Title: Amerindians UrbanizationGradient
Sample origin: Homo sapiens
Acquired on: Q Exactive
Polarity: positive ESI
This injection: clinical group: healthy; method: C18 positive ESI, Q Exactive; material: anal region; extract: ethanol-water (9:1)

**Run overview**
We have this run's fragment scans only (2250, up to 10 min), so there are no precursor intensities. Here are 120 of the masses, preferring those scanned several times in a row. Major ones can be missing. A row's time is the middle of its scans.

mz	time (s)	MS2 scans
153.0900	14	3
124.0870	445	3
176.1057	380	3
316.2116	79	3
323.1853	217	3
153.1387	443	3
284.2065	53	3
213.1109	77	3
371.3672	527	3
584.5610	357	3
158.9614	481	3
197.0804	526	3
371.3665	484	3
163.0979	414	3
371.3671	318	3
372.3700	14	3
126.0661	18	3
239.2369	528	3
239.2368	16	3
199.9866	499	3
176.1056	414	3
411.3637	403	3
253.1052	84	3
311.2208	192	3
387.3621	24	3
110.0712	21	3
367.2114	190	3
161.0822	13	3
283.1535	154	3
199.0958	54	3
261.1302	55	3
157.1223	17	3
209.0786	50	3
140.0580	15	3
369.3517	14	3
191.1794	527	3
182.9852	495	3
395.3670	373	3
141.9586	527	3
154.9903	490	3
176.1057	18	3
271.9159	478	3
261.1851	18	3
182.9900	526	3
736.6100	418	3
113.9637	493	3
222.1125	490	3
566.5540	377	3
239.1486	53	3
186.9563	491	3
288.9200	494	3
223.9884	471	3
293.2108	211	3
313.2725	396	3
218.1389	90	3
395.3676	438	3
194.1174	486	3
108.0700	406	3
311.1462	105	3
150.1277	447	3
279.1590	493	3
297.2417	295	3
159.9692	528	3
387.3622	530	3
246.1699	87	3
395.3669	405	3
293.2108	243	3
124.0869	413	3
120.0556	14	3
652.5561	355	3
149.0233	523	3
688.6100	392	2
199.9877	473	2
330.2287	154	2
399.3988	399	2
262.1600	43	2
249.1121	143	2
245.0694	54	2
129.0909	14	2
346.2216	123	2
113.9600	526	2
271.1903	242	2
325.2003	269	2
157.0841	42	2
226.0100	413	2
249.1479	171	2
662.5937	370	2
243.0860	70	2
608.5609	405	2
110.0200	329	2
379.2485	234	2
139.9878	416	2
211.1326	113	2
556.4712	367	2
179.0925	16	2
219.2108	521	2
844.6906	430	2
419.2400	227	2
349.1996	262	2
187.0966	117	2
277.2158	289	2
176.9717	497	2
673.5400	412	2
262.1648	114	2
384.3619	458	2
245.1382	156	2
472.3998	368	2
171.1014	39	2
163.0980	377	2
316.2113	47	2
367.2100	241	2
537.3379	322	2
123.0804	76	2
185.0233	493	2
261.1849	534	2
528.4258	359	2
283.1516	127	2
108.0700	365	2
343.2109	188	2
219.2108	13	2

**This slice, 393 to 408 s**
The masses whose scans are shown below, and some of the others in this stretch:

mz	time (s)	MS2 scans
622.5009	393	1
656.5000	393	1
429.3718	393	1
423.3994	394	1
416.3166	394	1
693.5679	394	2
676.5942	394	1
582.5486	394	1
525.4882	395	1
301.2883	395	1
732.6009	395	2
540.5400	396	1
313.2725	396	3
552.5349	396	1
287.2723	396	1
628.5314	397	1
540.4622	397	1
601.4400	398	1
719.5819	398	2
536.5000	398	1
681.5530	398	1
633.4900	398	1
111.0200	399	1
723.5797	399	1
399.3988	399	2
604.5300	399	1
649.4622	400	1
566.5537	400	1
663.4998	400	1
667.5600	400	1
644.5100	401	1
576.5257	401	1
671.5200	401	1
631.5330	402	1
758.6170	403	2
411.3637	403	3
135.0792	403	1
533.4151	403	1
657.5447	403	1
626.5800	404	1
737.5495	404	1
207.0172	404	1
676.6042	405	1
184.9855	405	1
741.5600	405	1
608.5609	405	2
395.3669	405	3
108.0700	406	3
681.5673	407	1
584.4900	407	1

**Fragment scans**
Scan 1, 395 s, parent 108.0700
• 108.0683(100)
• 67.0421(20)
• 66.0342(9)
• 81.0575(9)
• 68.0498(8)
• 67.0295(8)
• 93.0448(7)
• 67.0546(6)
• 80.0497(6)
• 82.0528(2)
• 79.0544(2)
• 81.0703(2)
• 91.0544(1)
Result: Low-mass fragments fit 93.0448 C5H5N2+, 80.0497 C5H6N+, 79.0544 C6H7+, 68.0498 C4H6N+, 67.0546 C5H7+, 67.0295 C3H3N2+, 66.0342 C4H4N+.

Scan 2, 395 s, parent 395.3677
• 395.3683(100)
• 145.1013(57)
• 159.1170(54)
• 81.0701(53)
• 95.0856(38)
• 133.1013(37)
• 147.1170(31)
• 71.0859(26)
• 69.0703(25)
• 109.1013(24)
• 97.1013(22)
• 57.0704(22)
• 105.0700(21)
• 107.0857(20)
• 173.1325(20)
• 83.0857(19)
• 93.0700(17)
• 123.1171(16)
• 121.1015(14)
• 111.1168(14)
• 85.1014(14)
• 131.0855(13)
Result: Likely formula C29H50O2 ([M+H-2H2O]+, ion C29H47+). Estimated probability 0.86. Likely class: Steroids and steroid derivatives.
Peak assignments:
- m/z 395.3683 C29H47+ precursor
- m/z 173.1325 C13H17+
- m/z 159.1170 C12H15+
- m/z 147.1170 C11H15+
- m/z 145.1013 C11H13+
- m/z 131.0855 C10H11+
- m/z 123.1171 C9H15+
- m/z 111.1168 C8H15+
- m/z 109.1013 C8H13+
- m/z 107.0857 C8H11+
- m/z 105.0700 C8H9+
- m/z 97.1013 C7H13+
- m/z 95.0856 C7H11+
- m/z 93.0700 C7H9+
- m/z 85.1014 C6H13+
- m/z 83.0857 C6H11+
- m/z 81.0701 C6H9+
- m/z 71.0859 C5H11+
- m/z 69.0703 C5H9+
- m/z 57.0704 C4H9+

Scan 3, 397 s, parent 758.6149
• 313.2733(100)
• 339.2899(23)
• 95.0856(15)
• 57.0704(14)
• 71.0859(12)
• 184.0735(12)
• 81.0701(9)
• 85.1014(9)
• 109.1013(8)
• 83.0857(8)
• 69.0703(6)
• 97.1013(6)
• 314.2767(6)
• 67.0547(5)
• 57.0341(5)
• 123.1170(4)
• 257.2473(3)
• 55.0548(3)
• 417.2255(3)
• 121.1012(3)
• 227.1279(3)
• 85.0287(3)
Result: Candidate ion formulas, none certain: C43H84NO9+ 0.67. If right, neutral C43H83NO9, [M+H]+. Assuming C43H84NO9+: fragments: 339.2899 C21H39O3+, 313.2733 C19H37O3+, 109.1013 C8H13+, 97.1013 C7H13+, 95.0856 C7H11+, 85.1014 C6H13+, 83.0857 C6H11+, 81.0701 C6H9+, 71.0859 C5H11+, 69.0703 C5H9+, 67.0547 C5H7+, 57.0704 C4H9+, 57.0341 C3H5O+.

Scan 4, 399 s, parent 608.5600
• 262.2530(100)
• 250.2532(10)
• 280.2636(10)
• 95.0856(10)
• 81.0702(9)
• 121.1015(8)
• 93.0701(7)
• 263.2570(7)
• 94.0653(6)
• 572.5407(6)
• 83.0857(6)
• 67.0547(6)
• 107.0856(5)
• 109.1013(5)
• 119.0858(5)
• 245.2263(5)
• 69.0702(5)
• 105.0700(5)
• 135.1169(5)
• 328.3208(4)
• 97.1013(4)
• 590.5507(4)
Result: A weak lead: Cer 38:2;O3, C38H73NO4, [M+H]+. Estimated probability 0.90.
Peak assignments:
- m/z 590.5507 C38H72NO3+ loss of H2O
- m/z 572.5407 C38H70NO2+ loss of 2 H2O
- m/z 328.3208 C20H42NO2+
- m/z 280.2636 C18H34NO+
- m/z 262.2530 C18H32N+
- m/z 250.2532 C17H32N+
- m/z 245.2263 C18H29+
- m/z 135.1169 C10H15+
- m/z 119.0858 C9H11+
- m/z 109.1013 C8H13+
- m/z 107.0856 C8H11+
- m/z 105.0700 C8H9+
- m/z 97.1013 C7H13+
- m/z 95.0856 C7H11+
- m/z 94.0653 C6H8N+
- m/z 93.0701 C7H9+
- m/z 83.0857 C6H11+
- m/z 81.0702 C6H9+
- m/z 69.0702 C5H9+
- m/z 67.0547 C5H7+

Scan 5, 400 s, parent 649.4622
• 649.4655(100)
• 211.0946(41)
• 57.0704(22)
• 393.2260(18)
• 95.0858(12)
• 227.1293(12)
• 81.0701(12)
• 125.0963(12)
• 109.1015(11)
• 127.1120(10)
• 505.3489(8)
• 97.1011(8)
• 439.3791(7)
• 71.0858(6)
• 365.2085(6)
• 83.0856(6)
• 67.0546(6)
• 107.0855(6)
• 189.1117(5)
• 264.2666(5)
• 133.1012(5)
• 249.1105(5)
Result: Best ion formula, uncertain: C36H66NaO8+.
Peak assignments:
- m/z 649.4655 C36H66NaO8+ precursor
- m/z 505.3489 C28H50NaO6+
- m/z 393.2260 C20H34NaO6+
- m/z 249.1105 C12H18NaO4+
- m/z 227.1293 C12H19O4+
- m/z 211.0946 C9H16NaO4+
- m/z 189.1117 C9H17O4+
- m/z 127.1120 C8H15O+
- m/z 109.1015 C8H13+
- m/z 107.0855 C8H11+
- m/z 97.1011 C7H13+
- m/z 95.0858 C7H11+
- m/z 83.0856 C6H11+
- m/z 81.0701 C6H9+
- m/z 71.0858 C5H11+
- m/z 67.0546 C5H7+
- m/z 57.0704 C4H9+

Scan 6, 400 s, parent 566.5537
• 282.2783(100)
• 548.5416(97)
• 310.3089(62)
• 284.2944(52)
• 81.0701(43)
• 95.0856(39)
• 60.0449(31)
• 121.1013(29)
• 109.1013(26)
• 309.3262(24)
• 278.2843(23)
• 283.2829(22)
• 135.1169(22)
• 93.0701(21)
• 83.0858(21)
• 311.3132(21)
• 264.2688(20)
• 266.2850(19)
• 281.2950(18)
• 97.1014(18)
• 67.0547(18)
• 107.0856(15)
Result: A weak lead: Cer 36:1;O2, C36H71NO3, [M+H]+. Estimated probability 0.59.
Peak assignments:
- m/z 548.5416 C36H70NO2+ loss of H2O
- m/z 310.3089 C20H40NO+
- m/z 284.2944 C18H38NO+
- m/z 282.2783 C18H36NO+
- m/z 278.2843 C19H36N+
- m/z 266.2850 C18H36N+
- m/z 264.2688 C18H34N+
- m/z 135.1169 C10H15+
- m/z 109.1013 C8H13+
- m/z 107.0856 C8H11+
- m/z 97.1014 C7H13+
- m/z 95.0856 C7H11+
- m/z 93.0701 C7H9+
- m/z 83.0858 C6H11+
- m/z 81.0701 C6H9+
- m/z 67.0547 C5H7+
- m/z 60.0449 C2H6NO+

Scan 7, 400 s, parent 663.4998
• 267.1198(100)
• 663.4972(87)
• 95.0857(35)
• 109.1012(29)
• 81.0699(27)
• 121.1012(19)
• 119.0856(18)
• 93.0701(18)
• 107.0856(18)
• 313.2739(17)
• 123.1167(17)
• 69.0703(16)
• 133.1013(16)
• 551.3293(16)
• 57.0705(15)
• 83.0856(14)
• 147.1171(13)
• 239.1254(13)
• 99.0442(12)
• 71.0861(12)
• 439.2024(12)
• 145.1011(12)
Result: Low-mass fragments fit 147.1171 C11H15+, 145.1011 C11H13+, 123.1167 C9H15+, 119.0856 C9H11+, 109.1012 C8H13+, 107.0856 C8H11+, 95.0857 C7H11+, 93.0701 C7H9+, 83.0856 C6H11+, 81.0699 C6H9+, 71.0861 C5H11+, 69.0703 C5H9+, 57.0705 C4H9+.

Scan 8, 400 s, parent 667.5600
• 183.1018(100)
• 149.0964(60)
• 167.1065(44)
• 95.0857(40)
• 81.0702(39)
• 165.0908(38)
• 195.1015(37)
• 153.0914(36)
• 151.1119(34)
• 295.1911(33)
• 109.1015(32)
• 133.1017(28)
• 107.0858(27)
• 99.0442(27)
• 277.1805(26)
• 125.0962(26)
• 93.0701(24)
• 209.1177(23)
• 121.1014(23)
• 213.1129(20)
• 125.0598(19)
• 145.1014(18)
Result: Low-mass fragments fit 145.1014 C11H13+, 109.1015 C8H13+, 107.0858 C8H11+, 95.0857 C7H11+, 93.0701 C7H9+, 81.0702 C6H9+. Candidate ion formulas, none certain: C39H75N2O6+ 0.10.

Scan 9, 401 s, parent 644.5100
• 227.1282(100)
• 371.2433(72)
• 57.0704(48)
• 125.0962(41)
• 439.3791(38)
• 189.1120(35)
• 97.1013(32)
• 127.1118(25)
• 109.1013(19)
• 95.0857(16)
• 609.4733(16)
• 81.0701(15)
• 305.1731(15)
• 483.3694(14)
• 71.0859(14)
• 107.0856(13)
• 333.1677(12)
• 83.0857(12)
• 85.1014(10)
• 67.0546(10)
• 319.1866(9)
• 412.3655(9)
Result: Likely formula C36H66O8 ([M+NH4]+, ion C36H70NO8+). Estimated probability 0.99.
Peak assignments:
- m/z 609.4733 C36H65O7+ loss of H2O + NH3
- m/z 483.3694 C28H51O6+
- m/z 439.3791 C27H51O4+
- m/z 371.2433 C20H35O6+
- m/z 305.1731 C18H25O4+
- m/z 227.1282 C12H19O4+
- m/z 189.1120 C9H17O4+
- m/z 127.1118 C8H15O+
- m/z 109.1013 C8H13+
- m/z 107.0856 C8H11+
- m/z 97.1013 C7H13+
- m/z 95.0857 C7H11+
- m/z 85.1014 C6H13+
- m/z 83.0857 C6H11+
- m/z 81.0701 C6H9+
- m/z 71.0859 C5H11+
- m/z 67.0546 C5H7+
- m/z 57.0704 C4H9+

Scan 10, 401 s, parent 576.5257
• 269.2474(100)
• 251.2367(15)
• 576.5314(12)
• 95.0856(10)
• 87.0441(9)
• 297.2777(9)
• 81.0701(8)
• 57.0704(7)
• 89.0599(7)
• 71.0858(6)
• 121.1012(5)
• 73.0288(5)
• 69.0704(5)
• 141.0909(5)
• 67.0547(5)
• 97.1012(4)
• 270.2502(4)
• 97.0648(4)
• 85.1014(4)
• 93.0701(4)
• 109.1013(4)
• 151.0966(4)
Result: Low-mass fragments fit 95.0856 C7H11+, 89.0599 C4H9O2+, 87.0441 C4H7O2+, 81.0701 C6H9+, 71.0858 C5H11+, 57.0704 C4H9+.

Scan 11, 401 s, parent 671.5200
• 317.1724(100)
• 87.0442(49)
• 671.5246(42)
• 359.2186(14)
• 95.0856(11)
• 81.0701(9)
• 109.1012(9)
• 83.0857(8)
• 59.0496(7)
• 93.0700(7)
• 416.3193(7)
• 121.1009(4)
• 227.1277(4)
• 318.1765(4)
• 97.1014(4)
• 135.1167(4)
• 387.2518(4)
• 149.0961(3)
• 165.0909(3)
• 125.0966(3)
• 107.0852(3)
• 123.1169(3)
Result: Low-mass fragments fit 109.1012 C8H13+, 95.0856 C7H11+, 93.0700 C7H9+, 87.0442 C4H7O2+, 83.0857 C6H11+, 81.0701 C6H9+, 59.0496 C3H7O+. Candidate ion formulas, none certain: C37H71N2O8+ 0.12.

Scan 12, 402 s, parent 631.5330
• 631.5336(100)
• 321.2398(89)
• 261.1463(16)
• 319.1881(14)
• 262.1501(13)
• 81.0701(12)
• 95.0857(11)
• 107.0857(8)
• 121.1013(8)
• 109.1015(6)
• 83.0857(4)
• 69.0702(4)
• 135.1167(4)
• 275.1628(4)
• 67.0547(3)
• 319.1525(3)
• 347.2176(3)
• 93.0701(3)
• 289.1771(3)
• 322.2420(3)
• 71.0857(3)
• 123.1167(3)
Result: Low-mass fragments fit 109.1015 C8H13+, 107.0857 C8H11+, 95.0857 C7H11+, 81.0701 C6H9+.

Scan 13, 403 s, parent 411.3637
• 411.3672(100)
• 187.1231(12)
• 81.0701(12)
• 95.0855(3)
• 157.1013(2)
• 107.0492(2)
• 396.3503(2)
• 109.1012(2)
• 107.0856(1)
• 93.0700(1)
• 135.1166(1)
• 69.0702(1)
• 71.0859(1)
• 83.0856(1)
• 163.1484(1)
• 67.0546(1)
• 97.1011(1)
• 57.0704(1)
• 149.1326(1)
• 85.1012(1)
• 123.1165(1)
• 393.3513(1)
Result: Low-mass fragments fit 163.1484 C12H19+, 157.1013 C12H13+, 149.1326 C11H17+, 135.1166 C10H15+, 123.1165 C9H15+, 109.1012 C8H13+, 107.0856 C8H11+, 97.1011 C7H13+, 95.0855 C7H11+, 93.0700 C7H9+, 85.1012 C6H13+, 83.0856 C6H11+, 81.0701 C6H9+, 71.0859 C5H11+, 69.0702 C5H9+, 67.0546 C5H7+, 57.0704 C4H9+.

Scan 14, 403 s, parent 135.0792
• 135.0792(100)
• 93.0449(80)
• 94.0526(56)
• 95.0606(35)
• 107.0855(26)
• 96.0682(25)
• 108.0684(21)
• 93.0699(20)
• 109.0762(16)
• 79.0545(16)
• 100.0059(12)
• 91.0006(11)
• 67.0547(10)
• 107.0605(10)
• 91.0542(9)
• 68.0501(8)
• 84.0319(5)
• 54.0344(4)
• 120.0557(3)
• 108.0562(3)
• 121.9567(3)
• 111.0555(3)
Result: Mass differences fit HCN to 108.0684, CO to 107.0855. Low-mass fragments fit 107.0855 C8H11+, 107.0605 C6H7N2+, 95.0606 C5H7N2+, 93.0699 C7H9+, 93.0449 C5H5N2+, 91.0542 C7H7+, 79.0545 C6H7+, 68.0501 C4H6N+, 67.0547 C5H7+.

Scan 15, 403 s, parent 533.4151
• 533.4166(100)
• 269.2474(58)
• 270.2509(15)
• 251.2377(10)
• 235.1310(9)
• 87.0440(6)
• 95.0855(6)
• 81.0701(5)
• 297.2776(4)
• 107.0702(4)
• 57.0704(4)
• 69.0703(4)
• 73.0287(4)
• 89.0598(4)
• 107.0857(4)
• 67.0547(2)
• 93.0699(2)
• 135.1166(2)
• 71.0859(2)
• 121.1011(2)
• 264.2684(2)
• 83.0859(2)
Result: Low-mass fragments fit 107.0857 C8H11+, 107.0702 C4H11O3+, 95.0855 C7H11+, 89.0598 C4H9O2+, 87.0440 C4H7O2+, 81.0701 C6H9+, 73.0287 C3H5O2+, 69.0703 C5H9+, 57.0704 C4H9+. Candidate ion formulas, none certain: C28H57N2O7+ 0.33.

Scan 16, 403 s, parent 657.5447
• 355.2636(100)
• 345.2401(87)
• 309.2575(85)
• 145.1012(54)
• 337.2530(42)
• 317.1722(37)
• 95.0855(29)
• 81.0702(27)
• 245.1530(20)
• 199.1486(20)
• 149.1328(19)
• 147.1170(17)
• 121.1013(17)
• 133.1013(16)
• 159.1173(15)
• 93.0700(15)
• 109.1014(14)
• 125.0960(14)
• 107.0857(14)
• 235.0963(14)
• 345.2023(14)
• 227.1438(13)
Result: Low-mass fragments fit 159.1173 C12H15+, 149.1328 C11H17+, 147.1170 C11H15+, 145.1012 C11H13+, 109.1014 C8H13+, 107.0857 C8H11+, 95.0855 C7H11+, 93.0700 C7H9+, 81.0702 C6H9+.

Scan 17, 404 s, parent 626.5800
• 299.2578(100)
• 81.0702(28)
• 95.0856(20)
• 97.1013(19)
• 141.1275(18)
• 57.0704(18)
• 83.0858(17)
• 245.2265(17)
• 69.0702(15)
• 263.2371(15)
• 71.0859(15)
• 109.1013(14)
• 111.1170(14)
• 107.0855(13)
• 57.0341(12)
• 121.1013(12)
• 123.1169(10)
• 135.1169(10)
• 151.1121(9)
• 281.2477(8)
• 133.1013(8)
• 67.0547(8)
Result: Low-mass fragments fit 135.1169 C10H15+, 123.1169 C9H15+, 111.1170 C8H15+, 109.1013 C8H13+, 107.0855 C8H11+, 97.1013 C7H13+, 95.0856 C7H11+, 83.0858 C6H11+, 81.0702 C6H9+, 71.0859 C5H11+, 69.0702 C5H9+, 67.0547 C5H7+, 57.0704 C4H9+, 57.0341 C3H5O+.

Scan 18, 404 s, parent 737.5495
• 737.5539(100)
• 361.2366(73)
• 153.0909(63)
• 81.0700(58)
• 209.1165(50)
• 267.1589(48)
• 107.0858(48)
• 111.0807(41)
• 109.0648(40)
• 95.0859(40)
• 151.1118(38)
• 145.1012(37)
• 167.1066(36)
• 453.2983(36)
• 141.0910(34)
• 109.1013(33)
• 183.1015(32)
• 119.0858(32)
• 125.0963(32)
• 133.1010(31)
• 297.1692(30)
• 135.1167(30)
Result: Low-mass fragments fit 145.1012 C11H13+, 135.1167 C10H15+, 119.0858 C9H11+, 109.1013 C8H13+, 107.0858 C8H11+, 95.0859 C7H11+, 81.0700 C6H9+. Candidate ion formulas, none certain: C43H78O7P+ 0.29; C50H73O4+ 0.10.

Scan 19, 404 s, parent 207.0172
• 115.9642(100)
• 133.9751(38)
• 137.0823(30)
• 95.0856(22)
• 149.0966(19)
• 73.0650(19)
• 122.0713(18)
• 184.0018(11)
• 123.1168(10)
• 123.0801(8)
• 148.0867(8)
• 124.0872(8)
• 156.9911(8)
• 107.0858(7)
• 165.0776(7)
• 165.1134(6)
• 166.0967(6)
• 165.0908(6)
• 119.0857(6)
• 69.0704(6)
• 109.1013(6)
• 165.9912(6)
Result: Likely inorganic or metal-containing ion. This scan alone may not settle the call. Estimated probability 0.78.

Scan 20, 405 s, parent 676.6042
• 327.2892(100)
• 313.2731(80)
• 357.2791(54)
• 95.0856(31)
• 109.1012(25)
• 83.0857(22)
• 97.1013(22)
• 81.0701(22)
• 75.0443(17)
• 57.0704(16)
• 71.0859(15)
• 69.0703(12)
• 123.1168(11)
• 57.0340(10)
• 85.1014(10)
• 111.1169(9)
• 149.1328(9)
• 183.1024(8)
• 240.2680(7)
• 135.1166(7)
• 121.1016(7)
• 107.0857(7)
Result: Low-mass fragments fit 149.1328 C11H17+, 135.1166 C10H15+, 123.1168 C9H15+, 111.1169 C8H15+, 109.1012 C8H13+, 107.0857 C8H11+, 97.1013 C7H13+, 95.0856 C7H11+, 85.1014 C6H13+, 83.0857 C6H11+, 81.0701 C6H9+, 75.0443 C3H7O2+, 71.0859 C5H11+, 69.0703 C5H9+, 57.0704 C4H9+, 57.0340 C3H5O+. Candidate ion formulas, none certain: C39H82NO7+ 0.22.

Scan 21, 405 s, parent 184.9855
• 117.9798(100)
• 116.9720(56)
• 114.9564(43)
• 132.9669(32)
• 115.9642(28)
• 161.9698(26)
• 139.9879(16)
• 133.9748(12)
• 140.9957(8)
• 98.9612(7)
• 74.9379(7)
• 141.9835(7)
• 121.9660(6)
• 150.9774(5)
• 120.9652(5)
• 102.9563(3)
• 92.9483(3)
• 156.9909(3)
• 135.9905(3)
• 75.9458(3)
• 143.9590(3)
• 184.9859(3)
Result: Likely inorganic or metal-containing ion. Estimated probability 0.80.

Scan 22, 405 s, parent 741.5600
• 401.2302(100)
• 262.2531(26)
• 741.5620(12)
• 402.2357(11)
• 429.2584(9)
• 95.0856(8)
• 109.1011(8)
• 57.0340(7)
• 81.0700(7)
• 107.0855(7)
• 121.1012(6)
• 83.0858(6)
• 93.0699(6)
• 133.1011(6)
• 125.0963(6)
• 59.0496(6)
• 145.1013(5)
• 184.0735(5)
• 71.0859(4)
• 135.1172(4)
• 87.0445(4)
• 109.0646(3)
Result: Low-mass fragments fit 109.1011 C8H13+, 107.0855 C8H11+, 95.0856 C7H11+, 93.0699 C7H9+, 83.0858 C6H11+, 81.0700 C6H9+, 59.0496 C3H7O+, 57.0340 C3H5O+.

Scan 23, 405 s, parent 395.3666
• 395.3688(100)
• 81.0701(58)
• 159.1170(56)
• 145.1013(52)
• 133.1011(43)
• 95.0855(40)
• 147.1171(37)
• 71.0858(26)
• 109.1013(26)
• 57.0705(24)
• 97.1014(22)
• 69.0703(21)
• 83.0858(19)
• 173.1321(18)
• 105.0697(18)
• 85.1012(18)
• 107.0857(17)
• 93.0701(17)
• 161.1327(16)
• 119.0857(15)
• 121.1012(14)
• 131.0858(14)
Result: Likely formula C29H50O2 ([M+H-2H2O]+, ion C29H47+). Estimated probability 0.86. Likely class: Steroids and steroid derivatives.
Peak assignments:
- m/z 395.3688 C29H47+ precursor
- m/z 173.1321 C13H17+
- m/z 161.1327 C12H17+
- m/z 159.1170 C12H15+
- m/z 147.1171 C11H15+
- m/z 145.1013 C11H13+
- m/z 131.0858 C10H11+
- m/z 119.0857 C9H11+
- m/z 109.1013 C8H13+
- m/z 107.0857 C8H11+
- m/z 105.0697 C8H9+
- m/z 97.1014 C7H13+
- m/z 95.0855 C7H11+
- m/z 93.0701 C7H9+
- m/z 85.1012 C6H13+
- m/z 83.0858 C6H11+
- m/z 81.0701 C6H9+
- m/z 71.0858 C5H11+
- m/z 69.0703 C5H9+
- m/z 57.0705 C4H9+

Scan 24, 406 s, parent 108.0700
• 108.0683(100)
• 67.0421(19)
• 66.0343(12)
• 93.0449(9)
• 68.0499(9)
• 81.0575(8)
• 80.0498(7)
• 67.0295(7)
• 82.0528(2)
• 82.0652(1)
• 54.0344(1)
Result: Low-mass fragments fit 93.0449 C5H5N2+, 80.0498 C5H6N+, 68.0499 C4H6N+, 67.0295 C3H3N2+, 66.0343 C4H4N+.

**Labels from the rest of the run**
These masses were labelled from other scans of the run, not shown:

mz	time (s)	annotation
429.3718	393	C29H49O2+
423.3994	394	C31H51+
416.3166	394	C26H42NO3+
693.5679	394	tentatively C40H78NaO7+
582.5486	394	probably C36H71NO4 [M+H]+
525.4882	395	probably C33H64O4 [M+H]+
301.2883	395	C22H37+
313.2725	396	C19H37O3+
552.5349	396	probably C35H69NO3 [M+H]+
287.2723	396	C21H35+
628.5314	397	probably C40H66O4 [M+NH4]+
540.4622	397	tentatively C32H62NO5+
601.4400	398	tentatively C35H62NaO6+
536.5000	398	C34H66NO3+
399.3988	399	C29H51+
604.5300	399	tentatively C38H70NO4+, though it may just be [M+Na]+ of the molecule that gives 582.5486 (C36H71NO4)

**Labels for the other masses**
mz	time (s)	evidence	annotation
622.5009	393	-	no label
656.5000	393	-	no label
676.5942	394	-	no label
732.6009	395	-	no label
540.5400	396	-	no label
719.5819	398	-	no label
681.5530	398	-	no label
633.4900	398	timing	probably [M+Na]+ of the molecule that gives 628.5314 (C40H66O4)
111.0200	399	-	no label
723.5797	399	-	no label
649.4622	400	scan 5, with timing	probably [M+Na]+ of the molecule that gives 644.5100 (C36H66O8)
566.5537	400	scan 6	tentatively Cer 36:1;O2, C36H71NO3 [M+H]+
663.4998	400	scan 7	no label
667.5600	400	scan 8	no label
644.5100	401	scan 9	probably C36H66O8 [M+NH4]+
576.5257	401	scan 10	no label
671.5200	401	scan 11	no label
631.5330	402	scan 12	no label
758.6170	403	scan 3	no label
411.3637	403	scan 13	no label
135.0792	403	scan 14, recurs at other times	no label (perhaps background, or a peak's tail)
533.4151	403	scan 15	no label
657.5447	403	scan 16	no label
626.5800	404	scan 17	no label
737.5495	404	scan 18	no label
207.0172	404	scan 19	probably an inorganic or metal-containing ion
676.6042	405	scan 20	no label
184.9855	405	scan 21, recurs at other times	probably an inorganic or metal-containing ion (perhaps background, or a peak's tail)
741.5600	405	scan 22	no label
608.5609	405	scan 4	tentatively Cer 38:2;O3, C38H73NO4 [M+H]+
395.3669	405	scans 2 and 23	probably C29H50O2 [M+H-2H2O]+
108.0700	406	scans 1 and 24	no label
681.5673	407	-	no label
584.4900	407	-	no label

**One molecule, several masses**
- At 397 s, 2 masses probably come from one molecule, C40H66O4: 628.5314 [M+NH4]+ and 633.4900 [M+Na]+.
- At 401 s, 2 masses probably come from one molecule, C36H66O8: 644.5100 [M+NH4]+ and 649.4622 [M+Na]+.